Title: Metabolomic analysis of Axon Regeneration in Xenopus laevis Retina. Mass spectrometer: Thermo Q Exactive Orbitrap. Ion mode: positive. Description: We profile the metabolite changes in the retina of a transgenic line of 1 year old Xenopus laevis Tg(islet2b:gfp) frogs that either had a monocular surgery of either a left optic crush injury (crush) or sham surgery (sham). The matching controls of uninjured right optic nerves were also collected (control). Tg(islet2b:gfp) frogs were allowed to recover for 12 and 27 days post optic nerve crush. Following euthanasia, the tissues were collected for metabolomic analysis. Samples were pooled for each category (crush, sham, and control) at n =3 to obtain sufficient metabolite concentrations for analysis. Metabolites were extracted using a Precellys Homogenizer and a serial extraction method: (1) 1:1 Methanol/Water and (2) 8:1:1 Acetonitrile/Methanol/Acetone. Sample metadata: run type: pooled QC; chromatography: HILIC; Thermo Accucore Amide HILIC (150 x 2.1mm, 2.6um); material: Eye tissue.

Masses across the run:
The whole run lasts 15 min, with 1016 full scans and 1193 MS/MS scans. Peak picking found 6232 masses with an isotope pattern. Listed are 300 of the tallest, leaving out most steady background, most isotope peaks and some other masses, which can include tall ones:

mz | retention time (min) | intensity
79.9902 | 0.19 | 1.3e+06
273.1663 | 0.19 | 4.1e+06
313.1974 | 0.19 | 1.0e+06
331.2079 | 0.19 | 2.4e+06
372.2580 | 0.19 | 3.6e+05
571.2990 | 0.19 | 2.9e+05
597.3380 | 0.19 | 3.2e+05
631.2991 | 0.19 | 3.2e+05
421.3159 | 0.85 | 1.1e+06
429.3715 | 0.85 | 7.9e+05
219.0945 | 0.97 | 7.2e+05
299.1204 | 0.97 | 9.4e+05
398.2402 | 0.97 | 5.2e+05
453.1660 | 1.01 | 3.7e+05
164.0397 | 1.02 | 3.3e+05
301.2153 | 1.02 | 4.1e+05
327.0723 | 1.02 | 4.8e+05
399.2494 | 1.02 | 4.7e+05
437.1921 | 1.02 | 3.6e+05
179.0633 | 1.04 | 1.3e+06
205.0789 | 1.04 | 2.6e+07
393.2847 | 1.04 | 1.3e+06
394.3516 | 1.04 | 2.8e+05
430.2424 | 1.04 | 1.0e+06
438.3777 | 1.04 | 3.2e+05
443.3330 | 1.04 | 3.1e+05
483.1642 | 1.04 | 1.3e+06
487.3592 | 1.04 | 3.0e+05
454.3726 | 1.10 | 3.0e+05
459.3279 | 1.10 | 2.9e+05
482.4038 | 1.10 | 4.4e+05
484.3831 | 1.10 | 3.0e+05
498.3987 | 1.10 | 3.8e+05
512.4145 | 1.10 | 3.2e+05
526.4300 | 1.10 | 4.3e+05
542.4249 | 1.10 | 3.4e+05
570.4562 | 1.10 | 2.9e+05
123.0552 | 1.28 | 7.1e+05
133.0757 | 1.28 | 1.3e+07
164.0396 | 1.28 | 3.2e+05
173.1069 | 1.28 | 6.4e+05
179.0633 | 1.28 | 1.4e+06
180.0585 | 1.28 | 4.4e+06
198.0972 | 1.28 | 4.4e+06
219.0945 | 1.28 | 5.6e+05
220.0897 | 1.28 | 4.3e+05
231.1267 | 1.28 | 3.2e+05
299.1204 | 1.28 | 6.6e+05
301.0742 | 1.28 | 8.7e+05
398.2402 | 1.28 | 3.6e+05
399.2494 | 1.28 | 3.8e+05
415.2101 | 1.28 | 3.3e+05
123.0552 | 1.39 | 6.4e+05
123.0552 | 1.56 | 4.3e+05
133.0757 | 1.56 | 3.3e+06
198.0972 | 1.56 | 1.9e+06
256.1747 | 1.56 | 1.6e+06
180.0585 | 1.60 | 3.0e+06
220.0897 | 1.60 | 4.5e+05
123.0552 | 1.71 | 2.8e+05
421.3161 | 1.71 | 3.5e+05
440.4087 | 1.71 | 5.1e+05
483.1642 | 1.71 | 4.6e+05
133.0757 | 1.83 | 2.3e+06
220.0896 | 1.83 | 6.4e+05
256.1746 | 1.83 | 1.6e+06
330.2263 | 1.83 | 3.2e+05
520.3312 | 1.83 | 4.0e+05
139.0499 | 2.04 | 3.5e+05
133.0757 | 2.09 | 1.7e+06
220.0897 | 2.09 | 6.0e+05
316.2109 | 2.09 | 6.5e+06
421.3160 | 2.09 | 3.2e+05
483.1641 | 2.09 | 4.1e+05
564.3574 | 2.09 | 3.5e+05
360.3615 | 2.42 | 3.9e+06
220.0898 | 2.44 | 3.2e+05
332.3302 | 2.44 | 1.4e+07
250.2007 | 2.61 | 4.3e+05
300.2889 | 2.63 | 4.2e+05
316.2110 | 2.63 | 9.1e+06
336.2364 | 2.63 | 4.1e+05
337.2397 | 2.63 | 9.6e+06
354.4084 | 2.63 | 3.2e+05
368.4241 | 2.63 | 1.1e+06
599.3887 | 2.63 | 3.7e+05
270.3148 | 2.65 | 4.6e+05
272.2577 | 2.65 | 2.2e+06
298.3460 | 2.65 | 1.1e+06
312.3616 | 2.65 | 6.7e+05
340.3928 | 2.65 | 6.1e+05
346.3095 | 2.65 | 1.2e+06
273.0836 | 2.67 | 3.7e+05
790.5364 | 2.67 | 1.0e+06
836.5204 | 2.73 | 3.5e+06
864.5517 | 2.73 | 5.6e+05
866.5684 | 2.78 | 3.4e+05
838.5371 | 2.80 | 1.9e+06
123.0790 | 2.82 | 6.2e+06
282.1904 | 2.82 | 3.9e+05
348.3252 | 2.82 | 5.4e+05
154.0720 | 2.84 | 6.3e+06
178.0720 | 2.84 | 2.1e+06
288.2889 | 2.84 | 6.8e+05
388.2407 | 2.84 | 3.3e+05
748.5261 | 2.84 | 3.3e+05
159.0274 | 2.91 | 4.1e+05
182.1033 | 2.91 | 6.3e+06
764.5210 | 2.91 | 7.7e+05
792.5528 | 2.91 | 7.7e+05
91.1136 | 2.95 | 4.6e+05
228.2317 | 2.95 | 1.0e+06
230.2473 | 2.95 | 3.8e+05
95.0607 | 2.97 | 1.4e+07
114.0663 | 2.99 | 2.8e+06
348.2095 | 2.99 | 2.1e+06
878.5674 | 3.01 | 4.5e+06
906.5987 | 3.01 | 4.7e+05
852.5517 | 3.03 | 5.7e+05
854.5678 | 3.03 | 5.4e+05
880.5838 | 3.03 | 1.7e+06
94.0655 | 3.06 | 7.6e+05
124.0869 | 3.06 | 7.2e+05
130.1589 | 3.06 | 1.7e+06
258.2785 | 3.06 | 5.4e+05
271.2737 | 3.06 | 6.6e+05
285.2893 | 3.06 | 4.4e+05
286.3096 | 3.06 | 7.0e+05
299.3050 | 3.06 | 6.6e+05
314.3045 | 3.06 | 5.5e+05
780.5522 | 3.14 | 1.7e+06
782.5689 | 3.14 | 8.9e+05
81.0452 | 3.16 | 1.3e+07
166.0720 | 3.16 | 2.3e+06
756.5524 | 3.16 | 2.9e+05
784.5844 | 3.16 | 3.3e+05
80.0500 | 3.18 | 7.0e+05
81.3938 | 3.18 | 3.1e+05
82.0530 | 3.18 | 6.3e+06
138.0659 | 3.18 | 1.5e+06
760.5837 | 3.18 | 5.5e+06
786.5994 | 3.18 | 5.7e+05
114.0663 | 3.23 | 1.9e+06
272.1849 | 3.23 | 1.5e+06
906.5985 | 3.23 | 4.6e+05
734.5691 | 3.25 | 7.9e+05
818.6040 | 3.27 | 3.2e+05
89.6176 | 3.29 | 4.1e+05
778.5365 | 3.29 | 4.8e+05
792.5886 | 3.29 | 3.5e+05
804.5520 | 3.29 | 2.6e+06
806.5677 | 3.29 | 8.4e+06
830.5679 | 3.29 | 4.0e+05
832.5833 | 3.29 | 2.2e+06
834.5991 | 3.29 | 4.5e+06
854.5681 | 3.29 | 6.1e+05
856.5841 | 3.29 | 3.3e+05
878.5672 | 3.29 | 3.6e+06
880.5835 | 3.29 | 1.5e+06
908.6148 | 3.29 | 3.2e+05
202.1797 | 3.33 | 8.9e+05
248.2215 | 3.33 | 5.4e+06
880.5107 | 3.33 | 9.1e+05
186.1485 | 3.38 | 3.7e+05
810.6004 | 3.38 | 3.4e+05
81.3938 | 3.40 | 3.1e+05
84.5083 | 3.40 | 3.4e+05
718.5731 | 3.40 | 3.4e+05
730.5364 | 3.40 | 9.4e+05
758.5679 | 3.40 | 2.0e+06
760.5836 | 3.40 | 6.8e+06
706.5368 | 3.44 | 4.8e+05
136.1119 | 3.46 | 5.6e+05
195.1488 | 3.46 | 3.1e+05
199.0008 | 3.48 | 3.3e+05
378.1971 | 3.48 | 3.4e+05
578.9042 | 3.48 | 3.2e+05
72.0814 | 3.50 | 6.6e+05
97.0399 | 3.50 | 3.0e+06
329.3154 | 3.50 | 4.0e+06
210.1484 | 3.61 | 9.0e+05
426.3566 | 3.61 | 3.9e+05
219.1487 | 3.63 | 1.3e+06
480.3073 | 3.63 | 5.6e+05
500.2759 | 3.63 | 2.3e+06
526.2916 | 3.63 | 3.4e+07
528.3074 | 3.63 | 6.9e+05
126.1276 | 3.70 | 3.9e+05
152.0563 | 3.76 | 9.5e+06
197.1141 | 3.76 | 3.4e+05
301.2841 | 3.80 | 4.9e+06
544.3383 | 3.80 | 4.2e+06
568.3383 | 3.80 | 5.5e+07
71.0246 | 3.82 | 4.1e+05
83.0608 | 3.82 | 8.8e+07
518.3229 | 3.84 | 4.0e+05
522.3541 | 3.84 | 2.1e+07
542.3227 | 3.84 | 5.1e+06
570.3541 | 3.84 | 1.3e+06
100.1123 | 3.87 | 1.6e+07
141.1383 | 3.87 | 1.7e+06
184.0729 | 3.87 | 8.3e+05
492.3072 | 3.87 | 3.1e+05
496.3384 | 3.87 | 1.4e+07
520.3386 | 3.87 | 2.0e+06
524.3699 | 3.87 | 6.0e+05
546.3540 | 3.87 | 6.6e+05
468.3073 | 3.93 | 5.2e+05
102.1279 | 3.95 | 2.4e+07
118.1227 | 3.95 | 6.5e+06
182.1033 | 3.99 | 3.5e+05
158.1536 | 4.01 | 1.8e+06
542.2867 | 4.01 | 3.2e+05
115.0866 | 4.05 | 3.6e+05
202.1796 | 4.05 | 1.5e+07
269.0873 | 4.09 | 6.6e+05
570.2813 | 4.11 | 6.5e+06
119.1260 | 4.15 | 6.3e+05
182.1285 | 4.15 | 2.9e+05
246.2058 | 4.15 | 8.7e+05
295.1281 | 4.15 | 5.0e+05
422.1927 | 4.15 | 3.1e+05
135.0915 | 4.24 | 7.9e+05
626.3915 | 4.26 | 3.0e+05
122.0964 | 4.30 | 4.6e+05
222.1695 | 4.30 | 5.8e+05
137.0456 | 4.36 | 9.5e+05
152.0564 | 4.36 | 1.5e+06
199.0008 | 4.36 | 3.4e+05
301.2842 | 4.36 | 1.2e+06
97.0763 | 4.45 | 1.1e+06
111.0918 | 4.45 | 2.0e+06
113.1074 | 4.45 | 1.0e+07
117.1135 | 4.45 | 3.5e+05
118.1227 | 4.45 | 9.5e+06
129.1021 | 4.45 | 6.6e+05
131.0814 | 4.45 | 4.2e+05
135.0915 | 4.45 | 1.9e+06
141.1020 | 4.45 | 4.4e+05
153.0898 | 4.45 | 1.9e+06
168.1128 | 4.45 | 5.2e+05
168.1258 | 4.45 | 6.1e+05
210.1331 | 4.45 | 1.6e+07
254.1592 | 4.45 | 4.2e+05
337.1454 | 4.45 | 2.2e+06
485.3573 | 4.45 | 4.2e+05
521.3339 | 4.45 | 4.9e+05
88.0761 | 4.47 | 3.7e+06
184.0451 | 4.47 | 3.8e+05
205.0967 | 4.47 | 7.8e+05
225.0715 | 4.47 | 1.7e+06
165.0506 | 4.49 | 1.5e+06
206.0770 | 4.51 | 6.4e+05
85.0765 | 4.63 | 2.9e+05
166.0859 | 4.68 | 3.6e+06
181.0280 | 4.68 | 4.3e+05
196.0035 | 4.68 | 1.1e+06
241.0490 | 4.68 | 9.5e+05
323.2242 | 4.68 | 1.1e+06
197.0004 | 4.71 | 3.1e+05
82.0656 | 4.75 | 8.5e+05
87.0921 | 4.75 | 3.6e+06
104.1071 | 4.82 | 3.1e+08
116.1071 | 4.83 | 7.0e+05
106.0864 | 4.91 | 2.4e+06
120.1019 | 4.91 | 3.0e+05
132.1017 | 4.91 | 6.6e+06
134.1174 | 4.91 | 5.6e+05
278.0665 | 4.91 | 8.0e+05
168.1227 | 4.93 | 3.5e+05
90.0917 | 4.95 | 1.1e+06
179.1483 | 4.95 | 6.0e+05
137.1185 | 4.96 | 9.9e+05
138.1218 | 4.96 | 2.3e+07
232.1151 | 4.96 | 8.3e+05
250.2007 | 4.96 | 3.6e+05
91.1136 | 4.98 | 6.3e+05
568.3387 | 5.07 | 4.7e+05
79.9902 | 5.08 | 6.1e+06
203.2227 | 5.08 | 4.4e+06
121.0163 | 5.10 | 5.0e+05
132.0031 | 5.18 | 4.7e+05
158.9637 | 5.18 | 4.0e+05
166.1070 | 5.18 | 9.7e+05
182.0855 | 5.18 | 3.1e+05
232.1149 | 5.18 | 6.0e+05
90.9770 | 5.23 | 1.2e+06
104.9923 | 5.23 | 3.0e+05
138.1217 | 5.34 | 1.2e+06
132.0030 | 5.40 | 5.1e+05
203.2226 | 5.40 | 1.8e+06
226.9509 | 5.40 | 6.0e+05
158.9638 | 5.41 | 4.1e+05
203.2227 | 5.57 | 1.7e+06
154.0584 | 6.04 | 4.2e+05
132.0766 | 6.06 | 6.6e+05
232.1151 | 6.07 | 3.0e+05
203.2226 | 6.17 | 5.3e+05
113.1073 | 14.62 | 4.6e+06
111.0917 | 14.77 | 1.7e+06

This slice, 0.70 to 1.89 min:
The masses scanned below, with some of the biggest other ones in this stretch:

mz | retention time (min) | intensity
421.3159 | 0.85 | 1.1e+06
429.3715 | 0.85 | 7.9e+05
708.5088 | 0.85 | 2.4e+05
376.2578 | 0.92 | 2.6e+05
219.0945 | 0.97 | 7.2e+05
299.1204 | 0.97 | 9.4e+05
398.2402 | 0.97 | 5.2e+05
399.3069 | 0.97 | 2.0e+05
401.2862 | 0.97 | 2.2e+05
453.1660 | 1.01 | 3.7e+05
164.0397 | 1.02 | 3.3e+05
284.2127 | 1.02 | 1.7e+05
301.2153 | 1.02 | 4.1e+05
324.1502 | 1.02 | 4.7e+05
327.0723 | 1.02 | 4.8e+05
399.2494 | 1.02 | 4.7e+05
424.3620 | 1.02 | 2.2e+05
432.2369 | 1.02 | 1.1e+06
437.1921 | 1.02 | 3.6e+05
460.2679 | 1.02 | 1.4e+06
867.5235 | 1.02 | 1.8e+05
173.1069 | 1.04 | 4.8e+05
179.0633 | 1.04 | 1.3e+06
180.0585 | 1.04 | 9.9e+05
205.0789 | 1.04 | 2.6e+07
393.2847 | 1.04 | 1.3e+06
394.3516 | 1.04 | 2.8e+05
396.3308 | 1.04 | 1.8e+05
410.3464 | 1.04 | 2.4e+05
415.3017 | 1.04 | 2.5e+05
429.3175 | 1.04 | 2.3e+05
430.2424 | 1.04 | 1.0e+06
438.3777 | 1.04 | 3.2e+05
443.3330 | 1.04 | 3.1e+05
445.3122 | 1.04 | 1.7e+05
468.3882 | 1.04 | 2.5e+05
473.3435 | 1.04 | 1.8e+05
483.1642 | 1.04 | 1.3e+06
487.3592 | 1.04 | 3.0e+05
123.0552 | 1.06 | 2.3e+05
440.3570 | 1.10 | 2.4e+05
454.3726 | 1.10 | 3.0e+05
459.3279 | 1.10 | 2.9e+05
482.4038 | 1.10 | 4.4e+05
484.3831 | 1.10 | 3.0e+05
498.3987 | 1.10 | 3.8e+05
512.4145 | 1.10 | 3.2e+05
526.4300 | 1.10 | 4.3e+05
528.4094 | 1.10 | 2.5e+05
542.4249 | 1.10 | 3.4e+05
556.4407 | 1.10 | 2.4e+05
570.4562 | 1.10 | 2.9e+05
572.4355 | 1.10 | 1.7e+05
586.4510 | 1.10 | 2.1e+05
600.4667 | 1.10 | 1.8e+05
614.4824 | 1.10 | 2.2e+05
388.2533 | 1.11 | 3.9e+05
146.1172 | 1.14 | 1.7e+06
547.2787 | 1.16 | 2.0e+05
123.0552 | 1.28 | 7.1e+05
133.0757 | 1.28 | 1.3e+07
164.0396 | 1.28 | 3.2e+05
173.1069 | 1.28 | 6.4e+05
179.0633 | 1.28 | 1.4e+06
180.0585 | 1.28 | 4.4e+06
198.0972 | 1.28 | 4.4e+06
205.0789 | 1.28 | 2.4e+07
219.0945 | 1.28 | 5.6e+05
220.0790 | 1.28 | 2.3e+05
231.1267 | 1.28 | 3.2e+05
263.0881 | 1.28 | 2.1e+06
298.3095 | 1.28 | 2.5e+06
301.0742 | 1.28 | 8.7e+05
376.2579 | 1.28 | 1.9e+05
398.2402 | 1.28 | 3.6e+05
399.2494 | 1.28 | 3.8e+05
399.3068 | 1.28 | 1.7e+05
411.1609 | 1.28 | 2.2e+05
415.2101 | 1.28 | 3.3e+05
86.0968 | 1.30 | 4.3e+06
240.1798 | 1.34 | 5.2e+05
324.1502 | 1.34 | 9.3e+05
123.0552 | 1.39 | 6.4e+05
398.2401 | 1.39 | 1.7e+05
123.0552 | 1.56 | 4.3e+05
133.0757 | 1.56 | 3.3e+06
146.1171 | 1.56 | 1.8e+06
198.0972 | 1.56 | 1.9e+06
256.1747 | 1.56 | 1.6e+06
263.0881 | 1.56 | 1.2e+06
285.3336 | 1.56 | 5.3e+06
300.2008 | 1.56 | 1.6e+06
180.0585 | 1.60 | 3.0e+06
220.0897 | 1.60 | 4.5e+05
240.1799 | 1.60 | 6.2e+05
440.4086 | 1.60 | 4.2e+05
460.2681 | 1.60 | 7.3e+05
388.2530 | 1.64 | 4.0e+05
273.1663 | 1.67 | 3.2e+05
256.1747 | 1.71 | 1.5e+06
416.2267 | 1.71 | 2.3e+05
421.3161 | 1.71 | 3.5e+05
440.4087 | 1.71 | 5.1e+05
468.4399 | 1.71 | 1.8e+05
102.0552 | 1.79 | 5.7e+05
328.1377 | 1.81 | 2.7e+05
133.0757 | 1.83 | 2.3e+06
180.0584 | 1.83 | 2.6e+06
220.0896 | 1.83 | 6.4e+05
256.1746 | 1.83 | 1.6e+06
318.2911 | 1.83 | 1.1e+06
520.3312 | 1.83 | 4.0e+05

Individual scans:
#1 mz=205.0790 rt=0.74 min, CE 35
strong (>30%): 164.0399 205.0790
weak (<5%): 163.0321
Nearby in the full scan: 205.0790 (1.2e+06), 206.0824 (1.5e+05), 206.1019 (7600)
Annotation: Ion C11H13N2S+, likely [M+H]+ of C11H12N2S; structure open. Estimated probability 0.77.
Fragment ions:
  163.0321 = C8H7N2S+ loss of C3H6
  164.0399 = C8H8N2S+•
  205.0790 = C11H13N2S+ (precursor)
Possible structures for C11H12N2S [M+H]+ (probability):
  0.19 1-methyl-2-prop-2-enylsulfanylbenzimidazole, C=CCSc1nc2ccccc2n1C
  0.81 other

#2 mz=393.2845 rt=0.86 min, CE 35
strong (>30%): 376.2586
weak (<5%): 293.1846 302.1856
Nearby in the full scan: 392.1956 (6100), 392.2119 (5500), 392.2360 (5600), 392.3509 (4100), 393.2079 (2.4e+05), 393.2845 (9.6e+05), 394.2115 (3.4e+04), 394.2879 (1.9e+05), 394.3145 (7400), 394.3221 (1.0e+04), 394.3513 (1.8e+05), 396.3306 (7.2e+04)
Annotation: Ion formula probably C21H37N4O3+.

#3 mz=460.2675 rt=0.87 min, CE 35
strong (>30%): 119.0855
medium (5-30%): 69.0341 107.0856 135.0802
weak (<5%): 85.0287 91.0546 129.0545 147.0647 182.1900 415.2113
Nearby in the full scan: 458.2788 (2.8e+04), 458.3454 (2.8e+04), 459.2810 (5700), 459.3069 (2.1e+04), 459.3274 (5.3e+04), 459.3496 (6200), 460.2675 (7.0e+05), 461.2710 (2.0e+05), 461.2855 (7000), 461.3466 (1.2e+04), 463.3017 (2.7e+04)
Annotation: Small ions: 119.0855 C9H11+, 107.0856 C8H11+, 69.0341 C4H5O+.

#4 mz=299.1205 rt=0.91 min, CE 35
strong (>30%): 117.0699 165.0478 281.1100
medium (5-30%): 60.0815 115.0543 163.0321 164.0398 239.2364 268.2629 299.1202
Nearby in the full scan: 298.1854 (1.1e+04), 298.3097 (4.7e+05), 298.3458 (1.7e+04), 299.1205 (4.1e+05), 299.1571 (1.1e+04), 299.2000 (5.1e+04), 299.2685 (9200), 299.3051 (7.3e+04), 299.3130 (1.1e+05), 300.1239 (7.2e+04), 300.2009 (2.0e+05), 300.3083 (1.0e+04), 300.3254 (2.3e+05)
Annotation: Ion C17H19N2OS+, likely [M+H]+ of C17H18N2OS; structure open. Estimated probability 0.94. Likely class: Benzimidazoles.
Fragment ions:
  60.0815 = C3H10N+
  115.0543 = C9H7+
  117.0699 = C9H9+
  163.0321 = C8H7N2S+
  164.0398 = C8H8N2S+•
  165.0478 = C8H9N2S+
  299.1202 = C17H19N2OS+ (precursor)
Possible structures for C17H18N2OS [M+H]+ (probability):
  0.23 Cc1ccc2nc(SCC(C)(O)c3ccccc3)[nH]c2c1
  0.77 other

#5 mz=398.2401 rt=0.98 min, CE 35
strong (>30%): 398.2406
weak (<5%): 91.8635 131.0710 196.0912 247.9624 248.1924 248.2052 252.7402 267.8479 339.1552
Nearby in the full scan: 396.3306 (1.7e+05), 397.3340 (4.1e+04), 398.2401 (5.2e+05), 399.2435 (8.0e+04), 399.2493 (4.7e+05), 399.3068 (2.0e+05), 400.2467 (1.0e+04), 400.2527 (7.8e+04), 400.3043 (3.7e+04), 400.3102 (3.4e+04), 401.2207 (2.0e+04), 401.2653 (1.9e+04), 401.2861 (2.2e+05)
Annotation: Ion formula probably C21H33N3NaO3+. This ion alone may not settle the call.

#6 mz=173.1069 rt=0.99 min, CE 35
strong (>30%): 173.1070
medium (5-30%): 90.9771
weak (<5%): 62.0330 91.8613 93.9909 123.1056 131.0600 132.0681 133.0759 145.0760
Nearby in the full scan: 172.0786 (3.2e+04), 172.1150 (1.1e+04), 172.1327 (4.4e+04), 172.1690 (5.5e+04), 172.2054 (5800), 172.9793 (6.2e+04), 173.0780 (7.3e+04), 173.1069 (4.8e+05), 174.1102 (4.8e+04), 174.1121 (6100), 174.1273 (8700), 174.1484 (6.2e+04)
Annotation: Ion formula probably C11H13N2+. The call may need more than this one scan.

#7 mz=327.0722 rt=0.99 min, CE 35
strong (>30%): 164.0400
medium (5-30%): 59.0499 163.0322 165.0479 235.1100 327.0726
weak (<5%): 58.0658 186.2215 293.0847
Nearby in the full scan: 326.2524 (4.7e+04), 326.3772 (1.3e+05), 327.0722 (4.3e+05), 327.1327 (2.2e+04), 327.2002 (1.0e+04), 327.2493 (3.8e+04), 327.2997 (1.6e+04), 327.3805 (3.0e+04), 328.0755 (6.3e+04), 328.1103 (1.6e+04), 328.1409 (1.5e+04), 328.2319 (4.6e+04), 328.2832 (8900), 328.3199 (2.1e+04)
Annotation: Ion formula probably C16H15N4S2+. Estimated probability 0.84.
Fragment ions:
  163.0322 = C8H7N2S+
  164.0400 = C8H8N2S+•
  165.0479 = C8H9N2S+
  327.0726 = C16H15N4S2+ (precursor)

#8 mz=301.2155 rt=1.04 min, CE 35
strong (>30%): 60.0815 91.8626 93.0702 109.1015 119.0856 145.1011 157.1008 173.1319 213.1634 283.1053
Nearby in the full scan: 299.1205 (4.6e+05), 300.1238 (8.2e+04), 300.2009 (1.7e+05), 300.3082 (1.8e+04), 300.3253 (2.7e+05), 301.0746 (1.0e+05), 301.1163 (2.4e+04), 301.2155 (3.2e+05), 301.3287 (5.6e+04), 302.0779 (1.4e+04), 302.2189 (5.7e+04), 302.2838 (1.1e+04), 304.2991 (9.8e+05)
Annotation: Ion formula probably C20H29O2+. Estimated probability 0.87.
Fragment ions:
  93.0702 = C7H9+
  109.1015 = C8H13+
  119.0856 = C9H11+
  145.1011 = C11H13+
  157.1008 = C12H13+
  173.1319 = C13H17+
  213.1634 = C16H21+ loss of C4H8O2
Possible structures for C20H28O2 [M+H]+ (probability):
  0.06 4-oxoretinol, CC(C=CC1=C(C)C(=O)CCC1(C)C)=CC=CC(C)=CCO
  0.06 11-cis-3-hydroxyretinal, CC(C=CC=C(C)C=CC1=C(C)CC(O)CC1(C)C)=CC=O
  0.05 4-hydroxyretinal, CC(C=CC=C(C)C=CC1=C(C)C(O)CCC1(C)C)=CC=O
  0.83 other

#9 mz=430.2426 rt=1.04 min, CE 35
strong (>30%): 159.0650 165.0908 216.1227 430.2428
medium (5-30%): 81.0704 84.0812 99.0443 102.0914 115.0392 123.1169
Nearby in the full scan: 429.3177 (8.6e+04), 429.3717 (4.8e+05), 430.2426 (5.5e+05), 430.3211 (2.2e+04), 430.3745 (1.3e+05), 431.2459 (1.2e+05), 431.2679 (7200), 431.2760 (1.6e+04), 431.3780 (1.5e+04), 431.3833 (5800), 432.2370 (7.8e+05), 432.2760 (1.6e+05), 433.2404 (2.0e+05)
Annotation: Likely COC(=O)CCC(=O)OCCN1C(C)(C)CC(OC(=O)CCC(=O)OC)CC1(C)C (C21H35NO8, [M+H]+). Estimated probability 0.75.
Fragment ions:
  81.0704 = C6H9+
  84.0812 = C5H10N+ tetrahydropyridinium (piperidine type)
  99.0443 = C5H7O2+
  102.0914 = C5H12NO+
  115.0392 = C5H7O3+ from *C(=O)CCC(=O)OC
  123.1169 = C9H15+
  159.0650 = C7H11O4+ from *CCOC(=O)CCC(=O)OC
  165.0908 = C10H13O2+
  216.1227 = C10H18NO4+
  430.2428 = C21H36NO8+ (precursor)
Possible structures for C21H35NO8 [M+H]+ (probability):
  0.75 COC(=O)CCC(=O)OCCN1C(C)(C)CC(OC(=O)CCC(=O)OC)CC1(C)C
  0.25 other

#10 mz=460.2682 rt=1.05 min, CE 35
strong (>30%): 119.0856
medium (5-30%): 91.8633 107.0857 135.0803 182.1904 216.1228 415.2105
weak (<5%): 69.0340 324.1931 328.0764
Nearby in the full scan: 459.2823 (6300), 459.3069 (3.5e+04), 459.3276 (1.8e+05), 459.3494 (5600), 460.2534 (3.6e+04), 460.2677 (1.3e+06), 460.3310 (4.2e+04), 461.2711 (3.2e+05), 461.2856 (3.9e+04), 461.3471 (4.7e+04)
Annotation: Tentative formulas, best first: C26H38NO6+ 0.80. Assuming C26H38NO6+: assigned product ions: 216.1228 C10H18NO4+, 182.1904 C12H24N+, 135.0803 C9H11O+, 119.0856 C9H11+, 107.0857 C8H11+, 69.0340 C4H5O+.

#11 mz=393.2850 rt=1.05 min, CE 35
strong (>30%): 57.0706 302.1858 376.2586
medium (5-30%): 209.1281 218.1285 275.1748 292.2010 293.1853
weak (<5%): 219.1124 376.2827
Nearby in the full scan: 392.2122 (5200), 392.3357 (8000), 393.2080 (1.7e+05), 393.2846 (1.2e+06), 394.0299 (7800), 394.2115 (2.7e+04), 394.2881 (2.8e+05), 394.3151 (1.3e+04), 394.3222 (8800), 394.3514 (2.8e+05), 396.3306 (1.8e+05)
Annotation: Ion formula probably C21H37N4O3+.

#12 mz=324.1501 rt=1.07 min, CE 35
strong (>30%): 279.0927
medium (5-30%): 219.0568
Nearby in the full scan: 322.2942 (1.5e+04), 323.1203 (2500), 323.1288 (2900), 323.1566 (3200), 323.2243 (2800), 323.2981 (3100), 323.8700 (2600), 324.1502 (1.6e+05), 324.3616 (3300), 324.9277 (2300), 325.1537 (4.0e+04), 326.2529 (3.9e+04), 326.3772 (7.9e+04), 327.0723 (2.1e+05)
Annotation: Ion formula probably C20H23NOP+.

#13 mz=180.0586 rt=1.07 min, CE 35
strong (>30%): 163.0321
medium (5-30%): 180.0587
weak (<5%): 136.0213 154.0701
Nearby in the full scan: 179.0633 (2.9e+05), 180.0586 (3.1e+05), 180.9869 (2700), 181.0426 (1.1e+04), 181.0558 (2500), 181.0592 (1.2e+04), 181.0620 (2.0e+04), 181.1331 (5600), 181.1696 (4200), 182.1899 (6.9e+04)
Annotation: Ion C8H10N3S+, likely [M+H]+ of C8H9N3S; structure open. Estimated probability 0.77.
Fragment ions:
  163.0321 = C8H7N2S+ loss of NH3
  180.0587 = C8H10N3S+ (precursor)

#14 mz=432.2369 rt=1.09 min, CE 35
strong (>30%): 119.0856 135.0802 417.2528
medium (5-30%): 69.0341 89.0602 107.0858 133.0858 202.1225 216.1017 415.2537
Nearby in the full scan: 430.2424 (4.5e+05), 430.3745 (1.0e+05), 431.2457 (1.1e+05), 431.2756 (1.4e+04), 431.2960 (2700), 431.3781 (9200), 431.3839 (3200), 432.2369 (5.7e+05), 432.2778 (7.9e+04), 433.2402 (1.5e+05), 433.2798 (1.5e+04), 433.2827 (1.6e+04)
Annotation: Ion formula probably C24H34NO6+. Estimated probability 0.55.
Fragment ions:
  69.0341 = C4H5O+
  107.0858 = C8H11+
  119.0856 = C9H11+
  135.0802 = C9H11O+
  202.1225 = C13H16NO+
  216.1017 = C13H14NO2+

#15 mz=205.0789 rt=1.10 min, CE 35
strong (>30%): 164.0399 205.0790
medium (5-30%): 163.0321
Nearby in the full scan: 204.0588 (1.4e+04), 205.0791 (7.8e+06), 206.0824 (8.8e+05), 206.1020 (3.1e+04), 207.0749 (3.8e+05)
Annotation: Ion C11H13N2S+, likely [M+H]+ of C11H12N2S; structure open. Estimated probability 0.77.
Fragment ions:
  163.0321 = C8H7N2S+ loss of C3H6
  164.0399 = C8H8N2S+•
  205.0790 = C11H13N2S+ (precursor)
Possible structures for C11H12N2S [M+H]+ (probability):
  0.19 1-methyl-2-prop-2-enylsulfanylbenzimidazole, C=CCSc1nc2ccccc2n1C
  0.81 other

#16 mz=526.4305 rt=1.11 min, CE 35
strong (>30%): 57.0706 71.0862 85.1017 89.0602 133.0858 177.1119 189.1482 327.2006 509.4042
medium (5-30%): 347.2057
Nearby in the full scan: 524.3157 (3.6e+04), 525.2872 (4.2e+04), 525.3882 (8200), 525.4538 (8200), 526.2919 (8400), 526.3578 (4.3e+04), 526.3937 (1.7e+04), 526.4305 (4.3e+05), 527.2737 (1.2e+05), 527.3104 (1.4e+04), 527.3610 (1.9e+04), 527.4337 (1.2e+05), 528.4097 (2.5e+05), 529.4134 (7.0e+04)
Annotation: Ion C27H60NO8+, likely [M+NH4]+ of C27H56O8; structure open. Estimated probability 0.74.
Fragment ions:
  57.0706 = C4H9+
  71.0862 = C5H11+
  85.1017 = C6H13+
  189.1482 = C10H21O3+
  509.4042 = C27H57O8+ loss of NH3
Possible structures for C27H56O8 [M+NH4]+ (probability):
  0.35 CCCCCCCCCCCCCOCCOCCOCCOCCOCCOCCOCCO
  0.04 CC(C)CCCCCCCCCCOCCOCCOCCOCCOCCOCCOCCO
  0.61 other

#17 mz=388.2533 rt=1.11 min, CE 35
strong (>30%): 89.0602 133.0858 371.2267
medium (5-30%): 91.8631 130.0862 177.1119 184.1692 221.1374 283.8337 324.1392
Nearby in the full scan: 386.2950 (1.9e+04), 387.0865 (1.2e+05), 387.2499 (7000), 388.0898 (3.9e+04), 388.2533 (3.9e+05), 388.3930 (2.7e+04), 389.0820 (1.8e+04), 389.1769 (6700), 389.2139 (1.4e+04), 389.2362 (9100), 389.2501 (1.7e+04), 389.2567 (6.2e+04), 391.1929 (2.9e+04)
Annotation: Likely Octaethylene glycol, OCCOCCOCCOCCOCCOCCOCCOCCO (C16H34O9, [M+NH4]+). Estimated probability 0.87. Likely class: Organooxygen compounds.
Fragment ions:
  89.0602 = C4H9O2+ from *CCOCCO
  133.0858 = C6H13O3+ from *CCOCCOCCO
  177.1119 = C8H17O4+ from *CCOCCOCCOCCO
  184.1692 = C11H22NO+
Possible structures for C16H34O9 [M+NH4]+ (probability):
  0.87 Octaethylene glycol, OCCOCCOCCOCCOCCOCCOCCOCCO
  0.13 other

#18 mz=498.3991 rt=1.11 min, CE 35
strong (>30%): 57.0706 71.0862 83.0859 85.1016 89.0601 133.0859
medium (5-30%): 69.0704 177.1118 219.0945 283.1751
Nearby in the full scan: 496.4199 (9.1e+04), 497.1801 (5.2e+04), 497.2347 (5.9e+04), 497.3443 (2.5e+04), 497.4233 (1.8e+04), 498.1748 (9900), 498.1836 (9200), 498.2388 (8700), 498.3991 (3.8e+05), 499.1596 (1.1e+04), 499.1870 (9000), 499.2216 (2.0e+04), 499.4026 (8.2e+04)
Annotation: Tentatively CCCCCCCCCCCOCCOCCOCCOCCOCCOCCOCCO or a related isomer (C25H52O8, [M+NH4]+). Estimated probability 0.51. Likely class: Organooxygen compounds.
Fragment ions:
  57.0706 = C4H9+
  69.0704 = C5H9+
  71.0862 = C5H11+
  83.0859 = C6H11+
  85.1016 = C6H13+
  89.0601 = C4H9O2+
  133.0859 = C6H13O3+
  177.1118 = C8H17O4+
  283.1751 = C12H27O7+

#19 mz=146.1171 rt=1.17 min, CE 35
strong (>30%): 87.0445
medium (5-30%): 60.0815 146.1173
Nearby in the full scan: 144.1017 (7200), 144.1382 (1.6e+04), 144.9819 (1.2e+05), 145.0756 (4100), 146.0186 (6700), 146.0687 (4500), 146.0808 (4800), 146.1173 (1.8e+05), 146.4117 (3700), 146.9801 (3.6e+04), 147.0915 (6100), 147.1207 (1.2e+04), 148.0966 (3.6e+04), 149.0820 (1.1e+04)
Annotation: Tentatively Acetylcholine, CC(=O)OCC[N+](C)(C)C or a related isomer (C7H16NO2, [M]+). Estimated probability 0.53. Likely class: Organonitrogen compounds.
Fragment ions:
  60.0815 = C3H10N+ loss of C4H6O2
  87.0445 = C4H7O2+ loss of C3H9N
  146.1173 = C7H16NO2+ (precursor)
Possible structures for C7H16NO2 [M]+ (probability):
  0.36 Acetylcholine, CC(=O)OCC[N+](C)(C)C
  0.05 Deoxycarnitine, C[N+](C)(C)CCCC(=O)O
  0.59 other

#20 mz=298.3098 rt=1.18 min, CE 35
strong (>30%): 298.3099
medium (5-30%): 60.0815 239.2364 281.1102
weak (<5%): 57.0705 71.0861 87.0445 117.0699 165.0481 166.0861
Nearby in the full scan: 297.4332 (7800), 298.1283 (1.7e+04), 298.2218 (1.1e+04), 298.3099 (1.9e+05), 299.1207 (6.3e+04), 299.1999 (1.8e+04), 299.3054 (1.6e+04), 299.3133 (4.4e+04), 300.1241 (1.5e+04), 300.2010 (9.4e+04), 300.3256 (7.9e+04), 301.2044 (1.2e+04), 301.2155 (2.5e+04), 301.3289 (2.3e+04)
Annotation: Ion formula probably C19H40NO+. This scan alone may not settle the call. Estimated probability 0.88.
Fragment ions:
  57.0705 = C4H9+
  60.0815 = C3H10N+
  71.0861 = C5H11+
  239.2364 = C16H31O+ loss of C3H9N
  298.3099 = C19H40NO+ (precursor)

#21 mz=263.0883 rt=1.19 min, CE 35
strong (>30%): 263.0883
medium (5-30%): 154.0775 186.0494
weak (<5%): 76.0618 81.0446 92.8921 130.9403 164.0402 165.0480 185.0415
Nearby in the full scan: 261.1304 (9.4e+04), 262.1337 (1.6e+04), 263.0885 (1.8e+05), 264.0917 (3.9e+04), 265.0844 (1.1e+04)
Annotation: Mass differences fit C6H6 to 185.0415. Small ions: 81.0446 C4H5N2+.

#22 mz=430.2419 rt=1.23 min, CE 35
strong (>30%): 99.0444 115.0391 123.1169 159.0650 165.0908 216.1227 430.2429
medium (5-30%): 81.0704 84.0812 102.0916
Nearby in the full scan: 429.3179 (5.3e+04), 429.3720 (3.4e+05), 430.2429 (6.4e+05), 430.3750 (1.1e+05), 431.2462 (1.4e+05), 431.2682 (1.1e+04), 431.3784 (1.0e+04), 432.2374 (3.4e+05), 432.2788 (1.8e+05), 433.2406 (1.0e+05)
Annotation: Likely COC(=O)CCC(=O)OCCN1C(C)(C)CC(OC(=O)CCC(=O)OC)CC1(C)C (C21H35NO8, [M+H]+). This scan alone may not settle the call. Estimated probability 0.73.
Fragment ions:
  81.0704 = C6H9+
  84.0812 = C5H10N+ tetrahydropyridinium (piperidine type)
  99.0444 = C5H7O2+
  102.0916 = C5H12NO+
  115.0391 = C5H7O3+ from *C(=O)CCC(=O)OC
  123.1169 = C9H15+
  159.0650 = C7H11O4+ from *CCOC(=O)CCC(=O)OC
  165.0908 = C10H13O2+
  216.1227 = C10H18NO4+
  430.2429 = C21H36NO8+ (precursor)
Possible structures for C21H35NO8 [M+H]+ (probability):
  0.73 COC(=O)CCC(=O)OCCN1C(C)(C)CC(OC(=O)CCC(=O)OC)CC1(C)C
  0.27 other

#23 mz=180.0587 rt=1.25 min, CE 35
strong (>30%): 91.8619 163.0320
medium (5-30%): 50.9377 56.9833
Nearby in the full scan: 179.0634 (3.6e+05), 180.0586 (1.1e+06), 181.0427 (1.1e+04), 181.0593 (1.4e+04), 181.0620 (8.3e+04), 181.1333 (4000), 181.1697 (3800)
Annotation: Ion C8H10N3S+, likely [M+H]+ of C8H9N3S; structure open. This scan alone may not settle the call. Estimated probability 0.80.
Fragment ions:
  163.0320 = C8H7N2S+ loss of NH3

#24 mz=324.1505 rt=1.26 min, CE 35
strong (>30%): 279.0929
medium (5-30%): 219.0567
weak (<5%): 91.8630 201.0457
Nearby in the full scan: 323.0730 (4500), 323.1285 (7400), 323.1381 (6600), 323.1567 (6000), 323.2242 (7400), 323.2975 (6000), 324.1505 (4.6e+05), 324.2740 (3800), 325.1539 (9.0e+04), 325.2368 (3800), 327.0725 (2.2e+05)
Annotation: Ion formula probably C20H23NOP+. Estimated probability 0.59.
Fragment ions:
  279.0929 = C18H16OP+ loss of C2H7N

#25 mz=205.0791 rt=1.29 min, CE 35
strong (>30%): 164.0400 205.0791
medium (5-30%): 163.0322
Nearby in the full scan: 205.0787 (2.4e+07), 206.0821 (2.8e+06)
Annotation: Ion C11H13N2S+, likely [M+H]+ of C11H12N2S; structure open. Estimated probability 0.77.
Fragment ions:
  163.0322 = C8H7N2S+ loss of C3H6
  164.0400 = C8H8N2S+•
  205.0791 = C11H13N2S+ (precursor)
Possible structures for C11H12N2S [M+H]+ (probability):
  0.19 1-methyl-2-prop-2-enylsulfanylbenzimidazole, C=CCSc1nc2ccccc2n1C
  0.81 other

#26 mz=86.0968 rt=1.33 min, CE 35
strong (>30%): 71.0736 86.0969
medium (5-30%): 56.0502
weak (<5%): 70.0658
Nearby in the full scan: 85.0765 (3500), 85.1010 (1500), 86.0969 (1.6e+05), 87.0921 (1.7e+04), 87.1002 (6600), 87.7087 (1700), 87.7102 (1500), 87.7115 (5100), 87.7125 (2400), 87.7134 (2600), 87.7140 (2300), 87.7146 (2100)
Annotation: Ion formula probably C5H12N+. Estimated probability 0.84.
Fragment ions:
  56.0502 = C3H6N+ loss of C2H6
  86.0969 = C5H12N+ (precursor)
Possible structures (probability):
  0.17 n,n,n-trimethylethenaminium, C=C[N+](C)(C)C as [M]+
  0.07 diethyl(methanidylidene)azanium, [CH-]=[N+](CC)CC as [M+H]+
  0.03 N-ethenyl-N-methylethanamine, C=CN(C)CC as [M+H]+
  0.73 other

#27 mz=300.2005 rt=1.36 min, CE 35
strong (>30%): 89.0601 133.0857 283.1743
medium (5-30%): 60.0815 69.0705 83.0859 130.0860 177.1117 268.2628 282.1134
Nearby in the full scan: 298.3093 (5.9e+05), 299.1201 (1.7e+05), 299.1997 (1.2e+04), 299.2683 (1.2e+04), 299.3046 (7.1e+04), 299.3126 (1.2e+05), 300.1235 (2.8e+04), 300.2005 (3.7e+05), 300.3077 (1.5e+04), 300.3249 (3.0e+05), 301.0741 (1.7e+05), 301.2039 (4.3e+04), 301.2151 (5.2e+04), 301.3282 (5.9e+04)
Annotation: The ion is C12H30NO7+. Estimated probability 1.00. Likely class: Organooxygen compounds.
Fragment ions:
  69.0705 = C5H9+
  83.0859 = C6H11+
  89.0601 = C4H9O2+
  133.0857 = C6H13O3+

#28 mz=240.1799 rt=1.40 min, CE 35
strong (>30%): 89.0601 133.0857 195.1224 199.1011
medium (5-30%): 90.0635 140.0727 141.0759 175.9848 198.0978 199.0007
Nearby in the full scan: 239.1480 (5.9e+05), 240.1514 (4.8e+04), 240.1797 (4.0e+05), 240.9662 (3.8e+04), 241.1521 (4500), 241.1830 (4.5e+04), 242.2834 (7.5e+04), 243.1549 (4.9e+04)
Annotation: The ion is C10H26NO5+. This scan alone may not settle the call.

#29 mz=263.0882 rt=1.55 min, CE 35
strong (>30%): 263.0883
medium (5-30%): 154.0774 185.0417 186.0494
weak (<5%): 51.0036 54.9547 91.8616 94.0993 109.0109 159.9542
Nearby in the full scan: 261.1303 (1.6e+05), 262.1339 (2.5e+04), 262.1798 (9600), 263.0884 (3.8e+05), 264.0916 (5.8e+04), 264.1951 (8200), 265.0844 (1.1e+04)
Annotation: Tentatively triphenylsulfonium, c1ccc([S+](c2ccccc2)c2ccccc2)cc1 or a related isomer (C18H15S, [M]+). Estimated probability 0.52.
Fragment ions:
  109.0109 = C6H5S+
  154.0774 = C12H10+•
  185.0417 = C12H9S+ loss of C6H6
  186.0494 = C12H10S+•
  263.0883 = C18H15S+ (precursor)
Possible structures for C18H15S [M]+ (probability):
  0.50 triphenylsulfonium, c1ccc([S+](c2ccccc2)c2ccccc2)cc1
  0.50 other

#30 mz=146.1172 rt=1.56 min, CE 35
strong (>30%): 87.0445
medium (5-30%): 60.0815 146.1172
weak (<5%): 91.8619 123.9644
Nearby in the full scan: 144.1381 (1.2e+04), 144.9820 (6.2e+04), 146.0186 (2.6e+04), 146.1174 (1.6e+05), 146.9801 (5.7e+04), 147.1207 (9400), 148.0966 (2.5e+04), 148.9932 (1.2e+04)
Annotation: Tentatively Acetylcholine, CC(=O)OCC[N+](C)(C)C or a related isomer (C7H16NO2, [M]+). Estimated probability 0.53. Likely class: Organonitrogen compounds.
Fragment ions:
  60.0815 = C3H10N+ loss of C4H6O2
  87.0445 = C4H7O2+ loss of C3H9N
  146.1172 = C7H16NO2+ (precursor)
Possible structures for C7H16NO2 [M]+ (probability):
  0.36 Acetylcholine, CC(=O)OCC[N+](C)(C)C
  0.05 Deoxycarnitine, C[N+](C)(C)CCCC(=O)O
  0.59 other

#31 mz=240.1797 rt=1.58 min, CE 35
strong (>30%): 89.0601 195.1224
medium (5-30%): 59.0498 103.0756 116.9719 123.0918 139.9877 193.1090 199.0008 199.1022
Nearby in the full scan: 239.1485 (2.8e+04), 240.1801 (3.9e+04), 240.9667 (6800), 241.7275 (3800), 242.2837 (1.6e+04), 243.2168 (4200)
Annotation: Ion C10H26NO5+, likely [M+NH4]+ of C10H22O5; structure open. Estimated probability 0.90. Likely class: Organooxygen compounds. This scan alone may not settle the call.
Fragment ions:
  59.0498 = C3H7O+
  89.0601 = C4H9O2+
  103.0756 = C5H11O2+
  195.1224 = C8H19O5+ loss of C2H7N
Possible structures for C10H22O5 [M+NH4]+ (probability):
  0.26 Tetraglyme, COCCOCCOCCOCCOC
  0.04 3,6,9,12-Tetraoxatetradecan-1-ol, CCOCCOCCOCCOCCO
  0.70 other

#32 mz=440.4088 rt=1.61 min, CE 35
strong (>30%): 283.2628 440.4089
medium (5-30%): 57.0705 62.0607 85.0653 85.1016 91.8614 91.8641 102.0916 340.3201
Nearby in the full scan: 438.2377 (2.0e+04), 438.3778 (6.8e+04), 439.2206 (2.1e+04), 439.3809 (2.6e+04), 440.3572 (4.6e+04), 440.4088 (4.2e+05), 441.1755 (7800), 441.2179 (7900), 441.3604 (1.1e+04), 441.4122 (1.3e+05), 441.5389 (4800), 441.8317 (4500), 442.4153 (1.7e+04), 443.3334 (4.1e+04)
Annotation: Ion formula probably C27H54NO3+. Estimated probability 0.74.
Fragment ions:
  57.0705 = C4H9+
  62.0607 = C2H8NO+
  85.0653 = C5H9O+
  85.1016 = C6H13+
  102.0916 = C5H12NO+
  283.2628 = C18H35O2+
  440.4089 = C27H54NO3+ (precursor)

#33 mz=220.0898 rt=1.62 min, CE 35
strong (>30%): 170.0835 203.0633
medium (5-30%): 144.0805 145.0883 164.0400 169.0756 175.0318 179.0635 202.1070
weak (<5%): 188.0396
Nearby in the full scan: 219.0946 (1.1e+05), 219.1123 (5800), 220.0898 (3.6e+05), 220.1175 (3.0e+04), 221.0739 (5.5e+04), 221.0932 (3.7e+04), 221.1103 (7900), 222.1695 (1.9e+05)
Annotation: The ion is C11H14N3S+. Estimated probability 0.92.
Fragment ions:
  144.0805 = C10H10N+ loss of CH4N2S
  169.0756 = C11H9N2+
  170.0835 = C11H10N2+•
  175.0318 = C9H7N2S+ loss of C2H7N
  179.0635 = C9H11N2S+ loss of C2H3N
  203.0633 = C11H11N2S+ loss of NH3

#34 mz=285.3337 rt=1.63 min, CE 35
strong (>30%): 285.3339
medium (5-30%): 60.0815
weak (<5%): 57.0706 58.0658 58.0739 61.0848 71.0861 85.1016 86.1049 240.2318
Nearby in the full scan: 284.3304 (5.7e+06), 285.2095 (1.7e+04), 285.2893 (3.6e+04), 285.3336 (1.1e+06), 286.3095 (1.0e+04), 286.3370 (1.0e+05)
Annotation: Ion C19H42N+, likely [M]+ of C19H42N; structure open. Estimated probability 0.92. Likely class: Organonitrogen compounds. The selected precursor is its M+1 isotope peak.

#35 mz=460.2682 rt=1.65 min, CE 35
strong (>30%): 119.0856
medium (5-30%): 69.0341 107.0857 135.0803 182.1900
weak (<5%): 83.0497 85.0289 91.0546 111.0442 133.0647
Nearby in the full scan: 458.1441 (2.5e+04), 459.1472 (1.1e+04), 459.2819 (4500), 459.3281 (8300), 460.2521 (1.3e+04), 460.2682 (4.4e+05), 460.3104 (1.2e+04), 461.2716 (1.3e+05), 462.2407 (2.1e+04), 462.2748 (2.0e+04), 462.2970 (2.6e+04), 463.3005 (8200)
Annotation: Level 4: C26H38NO6+.
Fragment ions:
  69.0341 = C4H5O+
  107.0857 = C8H11+
  119.0856 = C9H11+
  135.0803 = C9H11O+
  182.1900 = C12H24N+

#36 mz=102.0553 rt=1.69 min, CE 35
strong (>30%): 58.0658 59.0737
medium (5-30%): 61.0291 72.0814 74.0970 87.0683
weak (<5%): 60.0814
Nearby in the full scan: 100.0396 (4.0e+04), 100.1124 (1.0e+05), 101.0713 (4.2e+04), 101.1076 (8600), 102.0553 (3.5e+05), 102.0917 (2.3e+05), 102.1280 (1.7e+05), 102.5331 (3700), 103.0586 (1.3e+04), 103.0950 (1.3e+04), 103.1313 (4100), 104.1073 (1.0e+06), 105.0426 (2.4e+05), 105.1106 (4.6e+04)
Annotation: Mass differences fit CO2 to 58.0658. The spectrum may be mixed.

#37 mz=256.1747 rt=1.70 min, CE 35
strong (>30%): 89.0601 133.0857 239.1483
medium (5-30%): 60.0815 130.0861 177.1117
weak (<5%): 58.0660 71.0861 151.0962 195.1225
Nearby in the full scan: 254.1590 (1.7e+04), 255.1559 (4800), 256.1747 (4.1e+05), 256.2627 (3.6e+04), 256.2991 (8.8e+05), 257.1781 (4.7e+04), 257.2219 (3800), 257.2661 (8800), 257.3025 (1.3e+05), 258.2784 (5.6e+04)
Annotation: The ion is C10H26NO6+. Estimated probability 1.00. Likely class: Organooxygen compounds. The spectrum may be mixed.
Fragment ions:
  89.0601 = C4H9O2+
  133.0857 = C6H13O3+
  151.0962 = C6H15O4+
  177.1117 = C8H17O4+
  195.1225 = C8H19O5+ loss of C2H7NO

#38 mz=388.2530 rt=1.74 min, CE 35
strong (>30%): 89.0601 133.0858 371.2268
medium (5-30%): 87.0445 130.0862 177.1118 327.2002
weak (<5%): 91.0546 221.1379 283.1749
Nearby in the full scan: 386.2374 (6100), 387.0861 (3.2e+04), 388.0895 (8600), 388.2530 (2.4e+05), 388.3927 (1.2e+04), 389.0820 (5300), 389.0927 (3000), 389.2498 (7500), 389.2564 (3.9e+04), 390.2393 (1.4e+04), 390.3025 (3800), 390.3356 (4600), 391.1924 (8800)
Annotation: Octaethylene glycol, OCCOCCOCCOCCOCCOCCOCCOCCO; C16H34O9, [M+NH4]+. No standard was run. Estimated probability 0.91. Likely class: Organooxygen compounds.
Fragment ions:
  87.0445 = C4H7O2+
  89.0601 = C4H9O2+ from *CCOCCO
  133.0858 = C6H13O3+ from *CCOCCOCCO
  177.1118 = C8H17O4+ from *CCOCCOCCOCCO
  283.1749 = C12H27O7+ from *OCCOCCOCCOCCOCCOCCO
Possible structures for C16H34O9 [M+NH4]+ (probability):
  0.91 Octaethylene glycol, OCCOCCOCCOCCOCCOCCOCCOCCO
  0.09 other

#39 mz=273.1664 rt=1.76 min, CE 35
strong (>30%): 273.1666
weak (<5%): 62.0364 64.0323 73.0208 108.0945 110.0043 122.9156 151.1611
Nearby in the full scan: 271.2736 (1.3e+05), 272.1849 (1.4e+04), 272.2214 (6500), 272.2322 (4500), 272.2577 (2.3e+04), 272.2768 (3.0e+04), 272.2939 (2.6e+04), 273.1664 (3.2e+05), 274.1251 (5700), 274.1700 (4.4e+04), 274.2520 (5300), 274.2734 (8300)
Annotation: The ion is C12H26NaO5+. This ion alone may not settle the call.

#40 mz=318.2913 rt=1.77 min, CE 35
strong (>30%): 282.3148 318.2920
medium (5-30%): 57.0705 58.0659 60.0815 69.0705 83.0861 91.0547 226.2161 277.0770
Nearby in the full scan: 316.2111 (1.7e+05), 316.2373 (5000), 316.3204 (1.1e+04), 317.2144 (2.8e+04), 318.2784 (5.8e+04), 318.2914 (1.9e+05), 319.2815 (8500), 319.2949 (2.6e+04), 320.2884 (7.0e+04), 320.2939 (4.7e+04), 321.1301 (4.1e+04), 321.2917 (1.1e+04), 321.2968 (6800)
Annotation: Mass differences fit HCl to 282.3148. Small ions: 91.0547 C7H7+, 83.0861 C6H11+.

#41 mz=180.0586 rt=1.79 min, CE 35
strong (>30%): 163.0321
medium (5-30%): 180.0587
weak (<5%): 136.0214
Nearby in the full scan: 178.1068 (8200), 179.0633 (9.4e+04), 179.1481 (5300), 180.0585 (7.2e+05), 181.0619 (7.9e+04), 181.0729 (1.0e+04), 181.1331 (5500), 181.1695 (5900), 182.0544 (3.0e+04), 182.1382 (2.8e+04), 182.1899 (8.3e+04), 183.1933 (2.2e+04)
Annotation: The ion is C8H10N3S+. Estimated probability 0.98.
Fragment ions:
  163.0321 = C8H7N2S+ loss of NH3
  180.0587 = C8H10N3S+ (precursor)

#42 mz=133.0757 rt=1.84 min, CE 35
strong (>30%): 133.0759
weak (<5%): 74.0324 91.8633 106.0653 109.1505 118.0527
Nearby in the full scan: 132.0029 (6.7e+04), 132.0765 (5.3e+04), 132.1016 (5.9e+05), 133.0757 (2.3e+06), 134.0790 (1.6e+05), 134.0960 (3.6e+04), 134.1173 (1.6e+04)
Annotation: Ion C8H9N2+, likely [M+H]+ of C8H8N2; structure open.

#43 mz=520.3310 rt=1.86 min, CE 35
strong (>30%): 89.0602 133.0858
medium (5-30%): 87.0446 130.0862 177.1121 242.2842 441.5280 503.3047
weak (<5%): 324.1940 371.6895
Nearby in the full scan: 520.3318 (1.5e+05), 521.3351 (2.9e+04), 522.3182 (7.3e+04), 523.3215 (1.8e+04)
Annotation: undecaethylene glycol, OCCOCCOCCOCCOCCOCCOCCOCCOCCOCCOCCO; C22H46O12, [M+NH4]+. No standard was run. Estimated probability 0.92. Likely class: Organooxygen compounds.
Fragment ions:
  87.0446 = C4H7O2+
  89.0602 = C4H9O2+ from *CCOCCO
  133.0858 = C6H13O3+ from *CCOCCOCCO
  177.1121 = C8H17O4+ from *CCOCCOCCOCCO
  242.2842 = C16H36N+
Possible structures for C22H46O12 [M+NH4]+ (probability):
  0.92 undecaethylene glycol, OCCOCCOCCOCCOCCOCCOCCOCCOCCOCCOCCO
  0.08 other

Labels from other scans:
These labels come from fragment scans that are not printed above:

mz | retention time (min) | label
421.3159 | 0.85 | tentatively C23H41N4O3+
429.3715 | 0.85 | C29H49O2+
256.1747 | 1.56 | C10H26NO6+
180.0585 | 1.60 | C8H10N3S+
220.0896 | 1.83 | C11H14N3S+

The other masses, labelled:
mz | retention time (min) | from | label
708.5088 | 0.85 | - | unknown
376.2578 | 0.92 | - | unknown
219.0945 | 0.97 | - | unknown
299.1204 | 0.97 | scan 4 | probably C17H18N2OS [M+H]+
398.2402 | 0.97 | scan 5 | tentatively C21H33N3NaO3+
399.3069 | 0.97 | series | probably an ethoxylated polymer, one of a series 44.026 Da apart in neutral mass
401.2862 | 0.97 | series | probably an ethoxylated polymer, one of a series 44.026 Da apart in neutral mass
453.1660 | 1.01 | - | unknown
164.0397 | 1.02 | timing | probably an in-source fragment of the molecule that gives 205.0789 (C11H12N2S)
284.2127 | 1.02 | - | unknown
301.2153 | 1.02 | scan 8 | tentatively C20H29O2+
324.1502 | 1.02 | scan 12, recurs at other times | tentatively C20H23NOP+ (perhaps background, or a peak's tail)
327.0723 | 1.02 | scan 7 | tentatively C16H15N4S2+
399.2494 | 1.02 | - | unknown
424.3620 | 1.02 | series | probably an ethoxylated polymer, one of a series 44.026 Da apart in neutral mass
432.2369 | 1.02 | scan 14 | tentatively C24H34NO6+
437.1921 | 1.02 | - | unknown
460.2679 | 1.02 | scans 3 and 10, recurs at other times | unknown (perhaps background, or a peak's tail)
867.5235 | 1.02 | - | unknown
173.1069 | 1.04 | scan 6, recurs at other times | tentatively C11H13N2+ (perhaps background, or a peak's tail)
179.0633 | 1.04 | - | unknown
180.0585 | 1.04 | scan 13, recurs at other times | probably C8H9N3S [M+H]+ (perhaps background, or a peak's tail)
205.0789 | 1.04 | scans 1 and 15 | probably C11H12N2S [M+H]+
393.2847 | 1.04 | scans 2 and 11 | tentatively C21H37N4O3+
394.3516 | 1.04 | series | probably an ethoxylated polymer, one of a series 44.026 Da apart in neutral mass
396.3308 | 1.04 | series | probably an ethoxylated polymer, one of a series 44.026 Da apart in neutral mass
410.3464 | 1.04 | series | probably an ethoxylated polymer, one of a series 44.026 Da apart in neutral mass
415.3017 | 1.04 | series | probably an ethoxylated polymer, one of a series 44.026 Da apart in neutral mass
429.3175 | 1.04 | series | probably an ethoxylated polymer, one of a series 44.026 Da apart in neutral mass
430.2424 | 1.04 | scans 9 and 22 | likely COC(=O)CCC(=O)OCCN1C(C)(C)CC(OC(=O)CCC(=O)OC)CC1(C)C, C21H35NO8 [M+H]+, usually a lab contaminant
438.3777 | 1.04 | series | probably an ethoxylated polymer, one of a series 44.026 Da apart in neutral mass
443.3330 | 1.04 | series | probably an ethoxylated polymer, one of a series 44.026 Da apart in neutral mass
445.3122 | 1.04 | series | probably an ethoxylated polymer, one of a series 44.026 Da apart in neutral mass
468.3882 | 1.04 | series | probably an ethoxylated polymer, one of a series 44.026 Da apart in neutral mass
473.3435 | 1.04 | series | probably an ethoxylated polymer, one of a series 44.026 Da apart in neutral mass
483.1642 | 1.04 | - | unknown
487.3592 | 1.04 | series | probably an ethoxylated polymer, one of a series 44.026 Da apart in neutral mass
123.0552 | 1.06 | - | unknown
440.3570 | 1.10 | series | probably an ethoxylated polymer, one of a series 44.026 Da apart in neutral mass
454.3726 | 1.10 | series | probably an ethoxylated polymer, one of a series 44.026 Da apart in neutral mass
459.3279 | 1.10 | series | probably an ethoxylated polymer, one of a series 44.026 Da apart in neutral mass
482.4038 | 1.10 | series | probably an ethoxylated polymer, one of a series 44.026 Da apart in neutral mass
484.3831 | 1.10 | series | probably an ethoxylated polymer, one of a series 44.026 Da apart in neutral mass
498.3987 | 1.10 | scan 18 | tentatively CCCCCCCCCCCOCCOCCOCCOCCOCCOCCOCCO or an isomer, C25H52O8 [M+NH4]+, usually a lab contaminant
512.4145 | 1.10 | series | probably an ethoxylated polymer, one of a series 44.026 Da apart in neutral mass
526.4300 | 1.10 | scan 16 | probably C27H56O8 [M+NH4]+, in a PEG-type series, so probably a contaminant
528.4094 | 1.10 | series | probably an ethoxylated polymer, one of a series 44.026 Da apart in neutral mass
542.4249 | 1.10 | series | probably an ethoxylated polymer, one of a series 44.026 Da apart in neutral mass
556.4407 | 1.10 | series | probably an ethoxylated polymer, one of a series 44.026 Da apart in neutral mass
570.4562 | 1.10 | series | probably an ethoxylated polymer, one of a series 44.026 Da apart in neutral mass
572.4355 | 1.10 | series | probably an ethoxylated polymer, one of a series 44.026 Da apart in neutral mass
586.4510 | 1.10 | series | probably an ethoxylated polymer, one of a series 44.026 Da apart in neutral mass
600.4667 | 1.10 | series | probably an ethoxylated polymer, one of a series 44.026 Da apart in neutral mass
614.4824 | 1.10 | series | probably an ethoxylated polymer, one of a series 44.026 Da apart in neutral mass
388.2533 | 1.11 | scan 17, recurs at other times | likely Octaethylene glycol, C16H34O9 [M+NH4]+, usually a lab contaminant (perhaps background, or a peak's tail)
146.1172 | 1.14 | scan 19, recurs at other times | tentatively Acetylcholine or an isomer, C7H16NO2 [M]+ (perhaps background, or a peak's tail)
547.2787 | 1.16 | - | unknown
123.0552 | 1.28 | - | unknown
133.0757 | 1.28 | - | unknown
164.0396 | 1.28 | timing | probably an in-source fragment of the molecule that gives 205.0789 (C11H12N2S)
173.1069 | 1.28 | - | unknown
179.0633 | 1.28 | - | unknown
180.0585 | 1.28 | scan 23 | probably C8H9N3S [M+H]+
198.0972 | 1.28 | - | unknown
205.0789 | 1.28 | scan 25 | probably C11H12N2S [M+H]+
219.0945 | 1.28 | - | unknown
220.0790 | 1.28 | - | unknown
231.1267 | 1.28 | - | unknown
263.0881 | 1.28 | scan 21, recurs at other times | unknown (perhaps background, or a peak's tail)
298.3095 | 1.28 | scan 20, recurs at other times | tentatively C19H40NO+ (perhaps background, or a peak's tail)
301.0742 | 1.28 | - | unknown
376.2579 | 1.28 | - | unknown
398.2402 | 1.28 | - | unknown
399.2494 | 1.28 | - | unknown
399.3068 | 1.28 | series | probably an ethoxylated polymer, one of a series 44.026 Da apart in neutral mass
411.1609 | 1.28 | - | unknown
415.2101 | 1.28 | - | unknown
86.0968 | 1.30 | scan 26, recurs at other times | tentatively C5H12N+ (perhaps background, or a peak's tail)
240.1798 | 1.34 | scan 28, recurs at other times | probably C10H26NO5+ (perhaps background, or a peak's tail)
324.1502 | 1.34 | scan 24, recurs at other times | tentatively C20H23NOP+ (perhaps background, or a peak's tail)
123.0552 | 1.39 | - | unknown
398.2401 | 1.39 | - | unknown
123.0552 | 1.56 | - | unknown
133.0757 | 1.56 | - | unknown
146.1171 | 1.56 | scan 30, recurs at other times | tentatively Acetylcholine or an isomer, C7H16NO2 [M]+ (perhaps background, or a peak's tail)
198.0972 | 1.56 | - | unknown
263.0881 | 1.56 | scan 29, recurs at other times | tentatively triphenylsulfonium or an isomer, C18H15S [M]+ (perhaps background, or a peak's tail)
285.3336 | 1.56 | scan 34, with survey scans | probably an isotope peak of 284.3302
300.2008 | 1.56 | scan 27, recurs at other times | C12H30NO7+ (perhaps background, or a peak's tail)
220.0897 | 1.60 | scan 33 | C11H14N3S+
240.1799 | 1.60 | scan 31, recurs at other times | probably C10H22O5 [M+NH4]+ (perhaps background, or a peak's tail)
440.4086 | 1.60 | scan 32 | tentatively C27H54NO3+
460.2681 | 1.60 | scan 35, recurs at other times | C26H38NO6+ (perhaps background, or a peak's tail)
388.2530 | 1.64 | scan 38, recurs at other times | Octaethylene glycol, C16H34O9 [M+NH4]+, usually a lab contaminant (perhaps background, or a peak's tail)
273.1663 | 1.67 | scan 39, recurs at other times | probably C12H26NaO5+ (perhaps background, or a peak's tail)
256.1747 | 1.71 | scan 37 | C10H26NO6+ (the spectrum may be mixed)
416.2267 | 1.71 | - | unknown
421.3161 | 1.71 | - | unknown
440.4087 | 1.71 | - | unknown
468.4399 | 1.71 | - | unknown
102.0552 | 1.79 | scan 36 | unknown
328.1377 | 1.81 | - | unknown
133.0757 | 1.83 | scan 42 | probably C8H8N2 [M+H]+
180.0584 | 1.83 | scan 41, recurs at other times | C8H10N3S+ (perhaps background, or a peak's tail)
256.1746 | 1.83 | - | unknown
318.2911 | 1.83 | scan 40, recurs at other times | unknown (perhaps background, or a peak's tail)
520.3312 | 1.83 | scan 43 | undecaethylene glycol, C22H46O12 [M+NH4]+, usually a lab contaminant

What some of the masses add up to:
- At 1.04 min, 2 masses probably come from one molecule, C11H12N2S: 205.0789 [M+H]+ and 164.0397 fragment.
- At 1.28 min, 2 masses probably come from one molecule, C11H12N2S: 205.0789 [M+H]+ and 164.0396 fragment.